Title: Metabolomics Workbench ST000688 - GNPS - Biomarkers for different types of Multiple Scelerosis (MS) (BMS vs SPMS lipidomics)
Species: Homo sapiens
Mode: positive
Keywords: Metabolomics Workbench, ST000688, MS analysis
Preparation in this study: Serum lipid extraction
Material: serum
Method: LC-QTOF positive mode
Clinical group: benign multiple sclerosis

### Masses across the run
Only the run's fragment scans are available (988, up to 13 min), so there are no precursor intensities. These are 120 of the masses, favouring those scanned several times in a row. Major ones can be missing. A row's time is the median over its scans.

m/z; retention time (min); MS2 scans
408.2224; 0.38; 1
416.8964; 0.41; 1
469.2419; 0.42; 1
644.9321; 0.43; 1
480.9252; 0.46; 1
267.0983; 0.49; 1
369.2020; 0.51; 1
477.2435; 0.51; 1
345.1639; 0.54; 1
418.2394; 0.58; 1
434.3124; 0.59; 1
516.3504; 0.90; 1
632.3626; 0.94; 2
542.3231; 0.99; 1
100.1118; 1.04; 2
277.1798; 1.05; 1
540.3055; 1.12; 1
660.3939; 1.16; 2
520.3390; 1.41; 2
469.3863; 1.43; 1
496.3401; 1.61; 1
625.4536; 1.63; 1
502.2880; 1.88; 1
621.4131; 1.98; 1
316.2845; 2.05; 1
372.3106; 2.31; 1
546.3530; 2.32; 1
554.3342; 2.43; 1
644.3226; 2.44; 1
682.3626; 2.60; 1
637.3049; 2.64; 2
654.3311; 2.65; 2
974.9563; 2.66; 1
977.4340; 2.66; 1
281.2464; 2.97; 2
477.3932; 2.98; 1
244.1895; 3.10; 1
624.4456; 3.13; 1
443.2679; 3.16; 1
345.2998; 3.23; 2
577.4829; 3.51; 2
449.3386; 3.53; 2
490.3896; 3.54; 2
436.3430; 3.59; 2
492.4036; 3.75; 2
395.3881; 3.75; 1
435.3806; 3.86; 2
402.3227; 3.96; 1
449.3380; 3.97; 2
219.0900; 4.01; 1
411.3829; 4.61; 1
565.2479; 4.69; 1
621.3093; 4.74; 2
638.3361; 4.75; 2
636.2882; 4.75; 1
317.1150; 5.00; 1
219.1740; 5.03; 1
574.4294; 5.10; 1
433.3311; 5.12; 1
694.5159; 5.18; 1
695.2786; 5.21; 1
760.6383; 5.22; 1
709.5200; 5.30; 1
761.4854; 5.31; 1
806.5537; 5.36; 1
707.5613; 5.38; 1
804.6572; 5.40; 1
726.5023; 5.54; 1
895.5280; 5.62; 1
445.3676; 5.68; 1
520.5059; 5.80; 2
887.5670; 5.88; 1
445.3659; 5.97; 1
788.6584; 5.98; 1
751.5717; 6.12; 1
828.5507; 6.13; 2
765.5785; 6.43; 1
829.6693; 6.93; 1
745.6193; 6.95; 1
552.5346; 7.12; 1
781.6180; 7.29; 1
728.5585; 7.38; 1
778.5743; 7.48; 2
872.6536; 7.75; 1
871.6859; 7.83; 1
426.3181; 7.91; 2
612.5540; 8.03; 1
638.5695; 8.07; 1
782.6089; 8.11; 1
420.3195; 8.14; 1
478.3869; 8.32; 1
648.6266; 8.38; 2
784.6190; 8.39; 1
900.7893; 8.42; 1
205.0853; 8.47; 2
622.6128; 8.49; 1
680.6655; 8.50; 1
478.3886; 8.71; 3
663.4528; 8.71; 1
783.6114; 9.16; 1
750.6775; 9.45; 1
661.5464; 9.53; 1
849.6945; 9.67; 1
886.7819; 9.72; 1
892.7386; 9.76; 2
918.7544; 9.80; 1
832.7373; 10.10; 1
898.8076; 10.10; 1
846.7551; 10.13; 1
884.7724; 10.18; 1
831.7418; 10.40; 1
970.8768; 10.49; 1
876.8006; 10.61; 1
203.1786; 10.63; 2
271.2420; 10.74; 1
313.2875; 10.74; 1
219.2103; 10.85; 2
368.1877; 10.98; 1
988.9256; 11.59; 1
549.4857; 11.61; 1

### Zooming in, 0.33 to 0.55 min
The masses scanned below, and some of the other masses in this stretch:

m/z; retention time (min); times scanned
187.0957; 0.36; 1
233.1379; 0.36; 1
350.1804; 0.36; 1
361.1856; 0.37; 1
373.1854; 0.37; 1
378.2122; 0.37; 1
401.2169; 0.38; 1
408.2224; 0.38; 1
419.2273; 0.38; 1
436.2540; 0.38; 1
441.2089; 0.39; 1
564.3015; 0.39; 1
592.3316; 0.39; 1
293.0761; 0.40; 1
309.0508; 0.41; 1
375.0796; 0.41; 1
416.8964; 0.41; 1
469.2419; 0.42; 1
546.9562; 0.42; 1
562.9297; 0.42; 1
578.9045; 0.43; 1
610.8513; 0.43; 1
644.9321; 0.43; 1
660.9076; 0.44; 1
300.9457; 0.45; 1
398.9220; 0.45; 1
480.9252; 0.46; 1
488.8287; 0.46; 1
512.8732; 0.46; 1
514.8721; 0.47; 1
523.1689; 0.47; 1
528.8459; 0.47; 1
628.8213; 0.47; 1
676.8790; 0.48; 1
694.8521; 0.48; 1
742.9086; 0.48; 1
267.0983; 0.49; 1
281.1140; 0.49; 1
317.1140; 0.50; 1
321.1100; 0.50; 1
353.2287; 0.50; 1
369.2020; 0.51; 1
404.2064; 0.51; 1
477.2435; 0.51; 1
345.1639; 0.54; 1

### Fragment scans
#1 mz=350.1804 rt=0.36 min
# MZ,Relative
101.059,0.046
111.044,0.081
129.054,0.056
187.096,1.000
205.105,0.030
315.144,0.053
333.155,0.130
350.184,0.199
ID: Formula only (level 4): C15H24O8, [M+NH4]+.
Peak assignments:
350.184 C15H28NO8+ precursor
333.155 C15H25O8+ loss of NH3
315.144 C15H23O7+ loss of H2O + NH3
187.096 C9H15O4+
129.054 C6H9O3+
111.044 C6H7O2+
101.059 C5H9O2+

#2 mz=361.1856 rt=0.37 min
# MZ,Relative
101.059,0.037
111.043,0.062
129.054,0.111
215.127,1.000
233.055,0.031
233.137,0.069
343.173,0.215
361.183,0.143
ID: Composition C17H29O8+; not identified further. Estimated probability 0.98. Class: Carboxylic acids and derivatives.
Peak assignments:
361.183 C17H29O8+ precursor
343.173 C17H27O7+ loss of H2O
233.137 C11H21O5+
215.127 C11H19O4+
129.054 C6H9O3+
111.043 C6H7O2+

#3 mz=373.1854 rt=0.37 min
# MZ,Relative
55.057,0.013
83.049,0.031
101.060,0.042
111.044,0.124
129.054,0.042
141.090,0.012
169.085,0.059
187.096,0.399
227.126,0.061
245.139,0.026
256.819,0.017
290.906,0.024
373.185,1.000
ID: Composition C18H29O8+; not identified further. Estimated probability 0.96.
Peak assignments:
373.185 C18H29O8+ precursor
245.139 C12H21O5+
227.126 C12H19O4+
187.096 C9H15O4+
169.085 C9H13O3+
129.054 C6H9O3+
111.044 C6H7O2+
101.060 C5H9O2+
83.049 C5H7O+

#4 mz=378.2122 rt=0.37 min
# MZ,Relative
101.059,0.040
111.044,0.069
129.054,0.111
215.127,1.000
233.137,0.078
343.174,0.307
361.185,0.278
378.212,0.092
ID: Ion C17H32NO8+, likely [M+NH4]+ of C17H28O8; structure open. Estimated probability 0.98.
Peak assignments:
378.212 C17H32NO8+ precursor
361.185 C17H29O8+ loss of NH3
343.174 C17H27O7+ loss of H2O + NH3
233.137 C11H21O5+
215.127 C11H19O4+
129.054 C6H9O3+
111.044 C6H7O2+
101.059 C5H9O2+
Structure candidates for C17H28O8 [M+NH4]+, most likely first:
CC(C)(COC(=O)CCCCC(=O)O)COC(=O)CCCCC(=O)O (0.48)
6-[5-(5-carboxypentanoyloxy)pentoxy]-6-oxohexanoic acid, O=C(O)CCCCC(=O)OCCCCCOC(=O)CCCCC(=O)O (0.11)
6-[3-(5-carboxypentanoyloxy)pentoxy]-6-oxohexanoic acid, CCC(CCOC(=O)CCCCC(=O)O)OC(=O)CCCCC(=O)O (0.06)
6-[4-(5-carboxypentanoyloxy)pentoxy]-6-oxohexanoic acid, CC(CCCOC(=O)CCCCC(=O)O)OC(=O)CCCCC(=O)O (0.05)
6-[2-(5-carboxypentanoyloxy)pentoxy]-6-oxohexanoic acid, CCCC(COC(=O)CCCCC(=O)O)OC(=O)CCCCC(=O)O (0.04)
something else (0.26)

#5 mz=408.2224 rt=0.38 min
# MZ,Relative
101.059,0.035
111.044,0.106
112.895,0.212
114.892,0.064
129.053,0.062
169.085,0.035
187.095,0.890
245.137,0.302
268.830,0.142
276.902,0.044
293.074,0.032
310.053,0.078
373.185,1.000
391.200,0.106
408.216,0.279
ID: Ion C18H34NO9+, likely [M+NH4]+ of C18H30O9; structure open. Estimated probability 0.99. Class: Carboxylic acids and derivatives.
Peak assignments:
373.185 C18H29O8+ loss of H2O + NH3
245.137 C12H21O5+
187.095 C9H15O4+
111.044 C6H7O2+
Structure candidates for C18H30O9 [M+NH4]+, most likely first:
CC(COC(=O)CCCCC(=O)O)OCC(C)OC(=O)CCCCC(=O)O (0.20)
CC(COCC(C)OC(=O)CCCCC(=O)O)OC(=O)CCCCC(=O)O (in silico) (0.03)
something else (0.77)

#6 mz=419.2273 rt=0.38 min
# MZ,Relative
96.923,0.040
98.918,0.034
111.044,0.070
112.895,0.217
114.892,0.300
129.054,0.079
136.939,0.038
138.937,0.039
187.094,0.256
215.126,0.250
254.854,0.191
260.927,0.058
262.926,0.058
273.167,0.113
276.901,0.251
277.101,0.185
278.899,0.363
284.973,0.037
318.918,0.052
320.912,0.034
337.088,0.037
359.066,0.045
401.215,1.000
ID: Tentative composition C20H35O9+. This ion alone may not settle the call.

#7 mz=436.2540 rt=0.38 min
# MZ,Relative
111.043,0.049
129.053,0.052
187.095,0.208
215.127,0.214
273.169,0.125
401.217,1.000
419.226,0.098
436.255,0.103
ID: Ion C20H38NO9+; neutral C20H34O9, RDBE 4; structure open.
Peak assignments:
436.255 C20H38NO9+ precursor
419.226 C20H35O9+ loss of NH3
401.217 C20H33O8+ loss of H2O + NH3
273.169 C14H25O5+
215.127 C11H19O4+
187.095 C9H15O4+
129.053 C6H9O3+
111.043 C6H7O2+

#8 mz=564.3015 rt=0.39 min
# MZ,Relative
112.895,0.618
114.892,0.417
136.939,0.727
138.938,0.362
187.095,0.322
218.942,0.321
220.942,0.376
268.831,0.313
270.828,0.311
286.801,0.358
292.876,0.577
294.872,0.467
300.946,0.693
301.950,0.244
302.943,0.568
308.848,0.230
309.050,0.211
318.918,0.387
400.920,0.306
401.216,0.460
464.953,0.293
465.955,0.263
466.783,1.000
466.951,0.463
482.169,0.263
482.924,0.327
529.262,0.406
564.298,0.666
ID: Neutral losses: H2O + NH3 to 529.262. No confident formula. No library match.

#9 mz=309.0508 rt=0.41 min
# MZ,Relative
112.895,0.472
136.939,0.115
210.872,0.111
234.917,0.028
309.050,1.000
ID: Reads as inorganic or metal-containing ion. Estimated probability 0.80.

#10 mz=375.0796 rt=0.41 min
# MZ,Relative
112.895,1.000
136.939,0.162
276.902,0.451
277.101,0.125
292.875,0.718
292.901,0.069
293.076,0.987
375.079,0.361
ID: Reads as inorganic or metal-containing ion. Estimated probability 0.80.

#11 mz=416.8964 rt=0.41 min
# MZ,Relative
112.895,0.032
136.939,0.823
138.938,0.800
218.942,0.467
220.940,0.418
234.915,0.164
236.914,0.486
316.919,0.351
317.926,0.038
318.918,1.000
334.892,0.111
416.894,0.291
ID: Reads as inorganic or metal-containing ion. Estimated probability 0.80.

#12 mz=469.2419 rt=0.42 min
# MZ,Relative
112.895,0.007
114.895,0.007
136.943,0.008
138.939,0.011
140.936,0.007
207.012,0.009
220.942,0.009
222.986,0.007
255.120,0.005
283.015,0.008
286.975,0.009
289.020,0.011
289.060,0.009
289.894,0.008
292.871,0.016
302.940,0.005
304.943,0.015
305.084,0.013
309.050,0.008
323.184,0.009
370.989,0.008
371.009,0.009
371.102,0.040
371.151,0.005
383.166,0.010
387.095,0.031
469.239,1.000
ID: Tentative composition C22H38NaO9+. This ion alone may not settle the call.

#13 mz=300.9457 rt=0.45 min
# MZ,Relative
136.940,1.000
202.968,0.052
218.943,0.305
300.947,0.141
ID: Reads as inorganic or metal-containing ion. Estimated probability 0.80.

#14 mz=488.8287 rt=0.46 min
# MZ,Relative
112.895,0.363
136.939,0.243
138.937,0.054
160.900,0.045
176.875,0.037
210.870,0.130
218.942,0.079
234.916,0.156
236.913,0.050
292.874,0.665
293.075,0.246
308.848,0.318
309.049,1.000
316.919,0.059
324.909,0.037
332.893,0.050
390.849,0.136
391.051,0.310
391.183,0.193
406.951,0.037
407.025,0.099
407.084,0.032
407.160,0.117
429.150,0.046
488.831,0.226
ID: Reads as inorganic or metal-containing ion. A better scan would help confirm this. Estimated probability 0.76.

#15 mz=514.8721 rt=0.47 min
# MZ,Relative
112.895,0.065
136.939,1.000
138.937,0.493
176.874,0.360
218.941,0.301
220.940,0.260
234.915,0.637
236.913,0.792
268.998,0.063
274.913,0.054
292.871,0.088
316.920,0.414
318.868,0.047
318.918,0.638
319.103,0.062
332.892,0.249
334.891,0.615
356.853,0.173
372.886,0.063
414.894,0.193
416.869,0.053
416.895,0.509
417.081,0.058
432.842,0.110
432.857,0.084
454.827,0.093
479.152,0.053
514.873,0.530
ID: Reads as inorganic or metal-containing ion. Estimated probability 0.80.

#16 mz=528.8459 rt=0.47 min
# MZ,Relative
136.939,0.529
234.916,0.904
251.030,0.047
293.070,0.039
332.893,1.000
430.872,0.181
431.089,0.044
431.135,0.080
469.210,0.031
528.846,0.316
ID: Reads as inorganic or metal-containing ion. Estimated probability 0.80.

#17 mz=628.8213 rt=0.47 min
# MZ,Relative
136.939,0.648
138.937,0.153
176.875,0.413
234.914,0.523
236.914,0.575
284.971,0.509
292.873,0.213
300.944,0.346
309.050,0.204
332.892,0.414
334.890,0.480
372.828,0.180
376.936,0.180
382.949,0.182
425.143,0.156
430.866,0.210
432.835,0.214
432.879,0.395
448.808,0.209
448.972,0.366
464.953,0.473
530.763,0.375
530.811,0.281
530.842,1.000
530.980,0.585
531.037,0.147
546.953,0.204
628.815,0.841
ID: Reads as inorganic or metal-containing ion. Estimated probability 0.80.

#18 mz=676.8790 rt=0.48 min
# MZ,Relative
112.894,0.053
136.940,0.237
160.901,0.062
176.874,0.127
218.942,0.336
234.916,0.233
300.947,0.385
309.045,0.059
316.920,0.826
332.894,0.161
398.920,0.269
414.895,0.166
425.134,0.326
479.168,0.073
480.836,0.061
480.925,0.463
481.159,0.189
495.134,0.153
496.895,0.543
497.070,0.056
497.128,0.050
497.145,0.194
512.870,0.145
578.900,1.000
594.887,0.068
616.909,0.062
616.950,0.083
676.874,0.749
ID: Reads as inorganic or metal-containing ion. Estimated probability 0.80.

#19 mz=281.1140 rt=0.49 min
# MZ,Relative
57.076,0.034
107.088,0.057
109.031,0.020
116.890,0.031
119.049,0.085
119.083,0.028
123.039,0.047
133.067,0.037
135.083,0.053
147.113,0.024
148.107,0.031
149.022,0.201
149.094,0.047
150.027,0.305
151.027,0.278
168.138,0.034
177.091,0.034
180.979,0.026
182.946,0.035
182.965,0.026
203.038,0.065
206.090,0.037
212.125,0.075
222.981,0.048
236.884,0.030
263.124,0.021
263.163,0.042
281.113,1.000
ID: Tentative composition C13H17N2O5+. A better scan would help confirm this.

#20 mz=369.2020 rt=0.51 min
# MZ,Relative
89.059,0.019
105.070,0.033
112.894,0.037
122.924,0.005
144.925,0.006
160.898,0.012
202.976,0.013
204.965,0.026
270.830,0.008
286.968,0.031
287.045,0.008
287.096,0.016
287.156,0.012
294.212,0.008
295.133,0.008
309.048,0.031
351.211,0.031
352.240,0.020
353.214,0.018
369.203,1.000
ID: Low-mass fragments fit 105.070 C8H9+, 89.059 C4H9O2+. Commonly read as 89.059 (polyethylene glycol unit), though other structures fit. No confident formula. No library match.

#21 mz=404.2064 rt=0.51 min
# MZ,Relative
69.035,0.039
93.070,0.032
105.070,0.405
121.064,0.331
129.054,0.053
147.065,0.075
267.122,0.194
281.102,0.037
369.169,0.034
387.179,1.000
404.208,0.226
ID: Ion C22H30NO6+, likely [M+NH4]+ of C22H26O6; structure open. Estimated probability 0.99.
Peak assignments:
404.208 C22H30NO6+ precursor
387.179 C22H27O6+ loss of NH3
267.122 C14H19O5+
147.065 C6H11O4+
129.054 C6H9O3+
121.064 C8H9O+
105.070 C8H9+
Structure candidates for C22H26O6 [M+NH4]+, most likely first:
Cc1ccc(C2OC3COC(c4ccc(C)cc4)OC3C(C(O)CO)O2)cc1 (0.47)
Cc1cccc(C2OC3COC(c4cccc(C)c4)OC3C(C(O)CO)O2)c1 (0.06)
Cc1ccccc1C1OC2COC(c3ccccc3C)OC2C(C(O)CO)O1 (0.05)
Cc1ccc(C2OCC(C3OC(c4ccc(C)cc4)OC3C(O)CO)O2)cc1 (0.04)
something else (0.38)

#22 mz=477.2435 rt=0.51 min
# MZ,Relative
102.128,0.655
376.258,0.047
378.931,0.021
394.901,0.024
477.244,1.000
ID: Low-mass fragments fit 102.128 C6H16N+. Formula candidates: C21H37N2O10+ 0.08. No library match.

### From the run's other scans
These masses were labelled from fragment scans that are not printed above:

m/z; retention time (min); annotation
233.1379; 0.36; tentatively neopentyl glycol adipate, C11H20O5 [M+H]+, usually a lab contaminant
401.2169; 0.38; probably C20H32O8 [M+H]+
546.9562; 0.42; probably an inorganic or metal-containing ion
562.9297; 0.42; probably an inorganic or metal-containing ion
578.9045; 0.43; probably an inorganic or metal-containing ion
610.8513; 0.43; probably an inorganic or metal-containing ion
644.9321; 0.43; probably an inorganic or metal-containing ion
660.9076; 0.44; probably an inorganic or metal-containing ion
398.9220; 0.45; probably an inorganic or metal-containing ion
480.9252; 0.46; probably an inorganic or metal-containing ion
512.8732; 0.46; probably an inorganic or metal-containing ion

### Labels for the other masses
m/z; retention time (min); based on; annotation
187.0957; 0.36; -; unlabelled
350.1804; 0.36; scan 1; probably C15H24O8 [M+NH4]+
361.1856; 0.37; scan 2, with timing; probably [M+H]+ of the molecule that gives 378.2122 (C17H28O8)
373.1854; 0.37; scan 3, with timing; probably [M+H-H2O]+ of the molecule that gives 408.2224 (C18H30O9)
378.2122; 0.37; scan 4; probably C17H28O8 [M+NH4]+
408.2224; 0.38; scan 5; probably C18H30O9 [M+NH4]+
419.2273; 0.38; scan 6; tentatively C20H35O9+
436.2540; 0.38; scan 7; C20H38NO9+
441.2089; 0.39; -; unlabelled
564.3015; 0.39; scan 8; unlabelled
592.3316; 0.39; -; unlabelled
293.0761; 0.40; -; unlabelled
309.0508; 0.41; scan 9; probably an inorganic or metal-containing ion
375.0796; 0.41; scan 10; probably an inorganic or metal-containing ion
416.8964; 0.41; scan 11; probably an inorganic or metal-containing ion
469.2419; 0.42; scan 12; tentatively C22H38NaO9+
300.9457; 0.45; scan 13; probably an inorganic or metal-containing ion
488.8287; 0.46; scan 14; probably an inorganic or metal-containing ion
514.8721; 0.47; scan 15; probably an inorganic or metal-containing ion
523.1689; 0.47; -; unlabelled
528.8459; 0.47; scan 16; probably an inorganic or metal-containing ion
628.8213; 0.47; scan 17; probably an inorganic or metal-containing ion
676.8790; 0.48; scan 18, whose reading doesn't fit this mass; unlabelled
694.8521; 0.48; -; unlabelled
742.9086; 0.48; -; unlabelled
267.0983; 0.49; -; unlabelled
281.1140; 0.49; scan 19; tentatively C13H17N2O5+
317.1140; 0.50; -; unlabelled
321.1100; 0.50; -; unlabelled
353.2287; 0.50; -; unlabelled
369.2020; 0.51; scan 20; unlabelled
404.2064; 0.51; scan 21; probably C22H26O6 [M+NH4]+
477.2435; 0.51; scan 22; unlabelled
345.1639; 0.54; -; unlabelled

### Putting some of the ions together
- At 0.37 min, 2 masses probably come from one molecule, C17H28O8: 378.2122 [M+NH4]+ and 361.1856 [M+H]+.
- At 0.38 min, 2 masses probably come from one molecule, C18H30O9: 408.2224 [M+NH4]+ and 373.1854 [M+H-H2O]+.